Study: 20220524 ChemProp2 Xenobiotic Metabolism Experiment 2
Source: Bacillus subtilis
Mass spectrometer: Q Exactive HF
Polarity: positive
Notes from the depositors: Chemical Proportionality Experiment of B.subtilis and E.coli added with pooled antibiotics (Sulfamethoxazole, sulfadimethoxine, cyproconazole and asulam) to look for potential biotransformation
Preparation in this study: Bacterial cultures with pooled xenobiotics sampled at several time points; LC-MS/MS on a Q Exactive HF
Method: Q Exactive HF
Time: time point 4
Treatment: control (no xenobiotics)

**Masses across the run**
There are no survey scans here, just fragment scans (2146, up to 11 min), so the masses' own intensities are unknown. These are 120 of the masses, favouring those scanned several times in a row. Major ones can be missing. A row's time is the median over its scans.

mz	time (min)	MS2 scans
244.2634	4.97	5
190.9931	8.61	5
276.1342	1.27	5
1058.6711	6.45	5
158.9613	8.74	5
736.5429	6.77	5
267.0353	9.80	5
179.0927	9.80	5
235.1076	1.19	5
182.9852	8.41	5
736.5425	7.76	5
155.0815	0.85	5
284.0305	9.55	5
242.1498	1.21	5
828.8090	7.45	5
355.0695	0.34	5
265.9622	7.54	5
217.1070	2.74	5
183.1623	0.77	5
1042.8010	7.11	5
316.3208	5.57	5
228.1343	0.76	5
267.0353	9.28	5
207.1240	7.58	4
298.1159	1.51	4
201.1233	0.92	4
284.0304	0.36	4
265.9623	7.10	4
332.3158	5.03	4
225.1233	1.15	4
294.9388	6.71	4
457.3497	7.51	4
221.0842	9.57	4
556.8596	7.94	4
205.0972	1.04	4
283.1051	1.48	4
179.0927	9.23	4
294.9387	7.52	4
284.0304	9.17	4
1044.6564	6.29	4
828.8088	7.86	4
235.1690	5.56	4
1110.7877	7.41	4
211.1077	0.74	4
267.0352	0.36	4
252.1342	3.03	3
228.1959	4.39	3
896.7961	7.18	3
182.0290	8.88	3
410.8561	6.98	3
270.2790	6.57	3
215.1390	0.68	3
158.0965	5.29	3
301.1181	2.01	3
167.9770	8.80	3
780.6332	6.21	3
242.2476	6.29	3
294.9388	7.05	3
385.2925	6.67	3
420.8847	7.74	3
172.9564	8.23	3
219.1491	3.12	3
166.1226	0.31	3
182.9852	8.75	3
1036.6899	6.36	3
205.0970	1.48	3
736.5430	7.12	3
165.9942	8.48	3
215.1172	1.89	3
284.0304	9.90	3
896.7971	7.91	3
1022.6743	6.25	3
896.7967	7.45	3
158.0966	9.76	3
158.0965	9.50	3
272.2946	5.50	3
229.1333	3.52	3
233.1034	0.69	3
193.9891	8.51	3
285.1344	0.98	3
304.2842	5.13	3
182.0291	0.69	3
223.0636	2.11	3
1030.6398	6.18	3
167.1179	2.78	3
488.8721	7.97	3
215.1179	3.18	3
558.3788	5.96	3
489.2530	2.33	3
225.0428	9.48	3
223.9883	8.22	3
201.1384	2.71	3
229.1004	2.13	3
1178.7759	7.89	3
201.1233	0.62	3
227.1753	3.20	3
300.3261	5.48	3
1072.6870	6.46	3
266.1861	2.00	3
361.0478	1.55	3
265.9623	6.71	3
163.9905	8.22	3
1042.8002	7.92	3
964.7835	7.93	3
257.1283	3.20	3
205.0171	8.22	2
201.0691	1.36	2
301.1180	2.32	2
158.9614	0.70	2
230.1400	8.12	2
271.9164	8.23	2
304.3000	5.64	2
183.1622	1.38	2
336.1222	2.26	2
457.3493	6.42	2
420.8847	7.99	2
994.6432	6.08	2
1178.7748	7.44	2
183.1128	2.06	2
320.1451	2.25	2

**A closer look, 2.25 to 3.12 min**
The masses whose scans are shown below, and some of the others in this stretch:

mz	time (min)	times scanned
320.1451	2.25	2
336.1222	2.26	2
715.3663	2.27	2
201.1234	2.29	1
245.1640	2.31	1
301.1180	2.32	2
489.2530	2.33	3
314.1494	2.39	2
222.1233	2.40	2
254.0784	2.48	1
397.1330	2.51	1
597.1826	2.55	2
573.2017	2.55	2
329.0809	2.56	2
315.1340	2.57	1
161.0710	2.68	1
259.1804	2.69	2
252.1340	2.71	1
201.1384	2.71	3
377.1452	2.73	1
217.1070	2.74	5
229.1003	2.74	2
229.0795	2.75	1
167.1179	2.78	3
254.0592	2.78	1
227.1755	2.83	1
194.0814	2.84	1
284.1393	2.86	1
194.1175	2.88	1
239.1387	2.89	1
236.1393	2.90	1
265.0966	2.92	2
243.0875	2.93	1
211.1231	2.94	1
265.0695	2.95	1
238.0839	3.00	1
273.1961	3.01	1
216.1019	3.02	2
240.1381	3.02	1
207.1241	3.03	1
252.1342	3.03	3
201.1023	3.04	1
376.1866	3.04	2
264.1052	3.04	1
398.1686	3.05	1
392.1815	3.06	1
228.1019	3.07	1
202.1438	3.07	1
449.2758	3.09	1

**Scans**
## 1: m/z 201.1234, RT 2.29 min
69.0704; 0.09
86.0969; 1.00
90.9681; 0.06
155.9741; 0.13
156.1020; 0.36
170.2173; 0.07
Mass differences fit CH3NO to 156.1020. Tentative composition C9H17N2O3+. Likely class: Carboxylic acids and derivatives.
Chance of each structure:
isoleucylserine, CCC(C)C(N)C(=O)NC(CO)C(=O)O as [M+H-H2O]+ 9%
C=C(NC(=O)C(N)C(C)CC)C(=O)O as [M+H]+ (in silico) 3%
not listed 88%

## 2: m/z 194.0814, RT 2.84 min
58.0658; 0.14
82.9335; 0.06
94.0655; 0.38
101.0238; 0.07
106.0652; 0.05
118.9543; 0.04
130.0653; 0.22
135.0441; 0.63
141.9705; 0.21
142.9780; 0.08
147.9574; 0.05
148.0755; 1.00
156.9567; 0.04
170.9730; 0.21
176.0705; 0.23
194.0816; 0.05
Mass differences fit H2O to 176.0705, CH2O2 to 148.0755, CH2O2 + H2O to 130.0653. [M+H]+ of C10H11NO3; best candidate, uncertain: 4-Anilino-4-oxobutanoic acid, O=C(O)CCC(=O)Nc1ccccc1.
Chance of each structure for C10H11NO3 [M+H]+:
4-Anilino-4-oxobutanoic acid, O=C(O)CCC(=O)Nc1ccccc1 55%
not listed 45%

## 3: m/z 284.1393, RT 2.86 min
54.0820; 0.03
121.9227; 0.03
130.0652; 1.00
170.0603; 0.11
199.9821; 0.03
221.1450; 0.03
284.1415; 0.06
[M+H]+ of C16H17N3O2; a weak lead is cyclo(L-Trp-L-Pro), O=C1NC(Cc2c[nH]c3ccccc23)C(=O)N2CCCC12 or something close to it.

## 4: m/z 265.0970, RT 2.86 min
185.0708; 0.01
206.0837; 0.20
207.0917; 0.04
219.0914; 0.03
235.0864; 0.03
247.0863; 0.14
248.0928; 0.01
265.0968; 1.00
Mass differences fit H2O to 247.0863, CH2O to 235.0864, CH2O2 to 219.0914. Likely Perlolyrine, OCc1ccc(-c2nccc3c2[nH]c2ccccc23)o1 (C16H12N2O2, [M+H]+).
Chance of each structure for C16H12N2O2 [M+H]+:
Perlolyrine, OCc1ccc(-c2nccc3c2[nH]c2ccccc23)o1 74%
not listed 26%

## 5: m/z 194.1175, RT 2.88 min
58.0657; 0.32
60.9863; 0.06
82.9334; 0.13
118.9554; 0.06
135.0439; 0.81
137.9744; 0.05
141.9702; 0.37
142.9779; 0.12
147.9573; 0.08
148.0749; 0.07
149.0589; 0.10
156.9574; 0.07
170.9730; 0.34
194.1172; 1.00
Mass differences fit C2H7N to 149.0589, C3H9N to 135.0439. Ion C11H16NO2+, likely [M+H]+ of C11H15NO2; structure open. A better scan would help confirm this.

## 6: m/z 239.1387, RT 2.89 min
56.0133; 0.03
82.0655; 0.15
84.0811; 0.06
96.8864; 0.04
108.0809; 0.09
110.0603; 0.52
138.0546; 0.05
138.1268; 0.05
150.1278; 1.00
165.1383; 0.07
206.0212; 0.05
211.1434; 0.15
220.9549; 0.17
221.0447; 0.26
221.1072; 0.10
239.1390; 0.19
Mass differences fit CO to 211.1434. Tentative composition C12H19N2O3+.

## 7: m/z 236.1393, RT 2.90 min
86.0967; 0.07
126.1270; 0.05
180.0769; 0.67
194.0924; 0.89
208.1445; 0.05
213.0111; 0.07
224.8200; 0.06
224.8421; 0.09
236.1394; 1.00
Mass differences fit C3H6 to 194.0924, C4H8 to 180.0769. Tentative composition C12H18N3O2+.

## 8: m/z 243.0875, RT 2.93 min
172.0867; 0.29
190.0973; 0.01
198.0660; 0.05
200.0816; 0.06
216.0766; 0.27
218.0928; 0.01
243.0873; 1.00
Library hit: lumichrome; C12H10N4O2; [M+H]+; Cc1cc2nc3nc(O)nc(O)c3nc2cc1C. Compound class: Pteridines and derivatives.

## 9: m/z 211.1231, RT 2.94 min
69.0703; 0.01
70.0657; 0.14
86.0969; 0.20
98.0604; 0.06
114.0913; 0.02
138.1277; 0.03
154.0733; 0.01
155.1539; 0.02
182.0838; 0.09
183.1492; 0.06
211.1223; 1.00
Ion C14H15N2+, likely [M+H]+ of C14H14N2; structure open.

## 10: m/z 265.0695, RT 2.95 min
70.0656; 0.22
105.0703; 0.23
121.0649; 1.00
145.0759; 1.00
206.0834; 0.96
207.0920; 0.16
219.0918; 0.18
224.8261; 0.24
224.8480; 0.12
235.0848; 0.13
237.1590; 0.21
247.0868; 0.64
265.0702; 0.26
Appears at about the same time as scan 8, and together they fit one molecule, C12H10N4O2, as [M+H]+ there and [M+Na]+ here. So this ion is probably C12H10N4NaO2+.

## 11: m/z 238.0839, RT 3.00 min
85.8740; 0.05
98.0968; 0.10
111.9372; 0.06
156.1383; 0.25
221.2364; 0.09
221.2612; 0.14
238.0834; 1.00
Ion formula C13H13NNaO2+; adduct and structure open. This ion alone may not settle the call.

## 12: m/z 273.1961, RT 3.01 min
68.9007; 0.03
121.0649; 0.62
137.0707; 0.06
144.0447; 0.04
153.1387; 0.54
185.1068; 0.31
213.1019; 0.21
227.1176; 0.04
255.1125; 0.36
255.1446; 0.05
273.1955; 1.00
Tentative composition C17H25N2O+.

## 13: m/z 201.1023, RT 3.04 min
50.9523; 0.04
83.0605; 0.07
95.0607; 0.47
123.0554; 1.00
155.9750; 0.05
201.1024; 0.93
Mass differences fit C6H6 to 123.0554. Ion C12H13N2O+, likely [M+H]+ of C12H12N2O; structure open.
Chance of each structure for C12H12N2O [M+H]+:
3-benzyl-5-methyl-1H-pyrazin-2-one, Cc1c[nH]c(=O)c(Cc2ccccc2)n1 14%
Cc1cnc(Cc2ccccc2)c(=O)[nH]1 (in silico) 6%
not listed 80%

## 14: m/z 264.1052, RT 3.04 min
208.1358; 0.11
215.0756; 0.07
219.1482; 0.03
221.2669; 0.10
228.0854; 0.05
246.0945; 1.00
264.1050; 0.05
Mass differences fit H2O to 246.0945. Candidate ion formulas, none certain: C14H18NO2S+, score 0.78. Top candidate: [M+H]+ of C14H17NO2S.

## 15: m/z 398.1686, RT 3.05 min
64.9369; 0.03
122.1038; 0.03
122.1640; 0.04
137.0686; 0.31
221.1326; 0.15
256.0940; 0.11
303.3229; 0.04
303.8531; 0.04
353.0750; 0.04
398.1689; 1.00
Tentative composition C19H25N3NaO5+.

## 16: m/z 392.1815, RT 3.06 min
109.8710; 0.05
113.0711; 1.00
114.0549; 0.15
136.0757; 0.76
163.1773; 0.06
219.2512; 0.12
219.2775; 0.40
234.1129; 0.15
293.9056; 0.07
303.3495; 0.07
Tentative composition C19H26N3O6+.

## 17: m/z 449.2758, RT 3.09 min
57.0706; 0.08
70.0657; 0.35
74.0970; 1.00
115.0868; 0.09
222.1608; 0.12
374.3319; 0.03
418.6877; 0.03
Fragments with one fitting formula: 115.0868 C5H11N2O+, 74.0970 C4H12N+.

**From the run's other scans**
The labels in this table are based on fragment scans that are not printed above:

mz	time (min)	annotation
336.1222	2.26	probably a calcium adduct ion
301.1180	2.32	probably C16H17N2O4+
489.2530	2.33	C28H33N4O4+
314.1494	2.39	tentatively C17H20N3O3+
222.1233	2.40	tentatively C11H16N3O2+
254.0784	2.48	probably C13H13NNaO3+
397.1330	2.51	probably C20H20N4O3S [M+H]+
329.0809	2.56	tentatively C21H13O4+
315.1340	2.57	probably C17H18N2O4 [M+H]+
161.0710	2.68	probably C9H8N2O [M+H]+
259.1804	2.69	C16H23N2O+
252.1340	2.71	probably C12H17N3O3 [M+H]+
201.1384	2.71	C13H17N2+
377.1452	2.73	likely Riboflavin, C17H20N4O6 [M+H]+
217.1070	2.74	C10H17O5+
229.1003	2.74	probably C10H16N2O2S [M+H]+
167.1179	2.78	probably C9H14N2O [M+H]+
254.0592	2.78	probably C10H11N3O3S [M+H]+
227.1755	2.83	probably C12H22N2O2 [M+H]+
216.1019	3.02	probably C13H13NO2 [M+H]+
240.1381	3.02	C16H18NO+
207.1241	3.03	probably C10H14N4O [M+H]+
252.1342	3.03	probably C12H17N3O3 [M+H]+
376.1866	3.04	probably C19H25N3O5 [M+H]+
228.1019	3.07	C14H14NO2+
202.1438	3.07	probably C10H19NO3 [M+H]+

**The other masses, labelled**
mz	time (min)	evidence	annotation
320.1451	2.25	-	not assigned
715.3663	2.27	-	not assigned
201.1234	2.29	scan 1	tentatively C9H17N2O3+
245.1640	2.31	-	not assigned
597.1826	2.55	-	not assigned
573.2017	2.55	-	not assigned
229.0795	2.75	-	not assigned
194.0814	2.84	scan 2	tentatively 4-Anilino-4-oxobutanoic acid, C10H11NO3 [M+H]+
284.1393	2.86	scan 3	tentatively cyclo(L-Trp-L-Pro) or an isomer, C16H17N3O2 [M+H]+
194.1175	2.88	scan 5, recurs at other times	probably C11H15NO2 [M+H]+ (perhaps background, or a peak's tail)
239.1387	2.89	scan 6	tentatively C12H19N2O3+
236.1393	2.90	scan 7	tentatively C12H18N3O2+
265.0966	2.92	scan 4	likely Perlolyrine, C16H12N2O2 [M+H]+
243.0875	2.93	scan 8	putatively lumichrome, C12H10N4O2 [M+H]+
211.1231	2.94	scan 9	probably C14H14N2 [M+H]+
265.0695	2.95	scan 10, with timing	probably [M+Na]+ of the molecule that gives 243.0875 (putatively lumichrome)
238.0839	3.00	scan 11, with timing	probably [M+Na]+ of the molecule that gives 216.1019 (C13H13NO2)
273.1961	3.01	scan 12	tentatively C17H25N2O+
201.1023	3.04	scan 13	probably C12H12N2O [M+H]+
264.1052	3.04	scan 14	not assigned
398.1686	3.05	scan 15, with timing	probably [M+Na]+ of the molecule that gives 376.1866 (C19H25N3O5)
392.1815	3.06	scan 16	tentatively C19H26N3O6+
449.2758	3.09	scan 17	not assigned

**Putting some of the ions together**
- At 2.93 min, 2 masses probably come from one molecule, putatively lumichrome (C12H10N4O2): 243.0875 [M+H]+ and 265.0695 [M+Na]+.
- At 3.02 min, 2 masses probably come from one molecule, C13H13NO2: 216.1019 [M+H]+ and 238.0839 [M+Na]+.
- At 3.04 min, 2 masses probably come from one molecule, C19H25N3O5: 376.1866 [M+H]+ and 398.1686 [M+Na]+.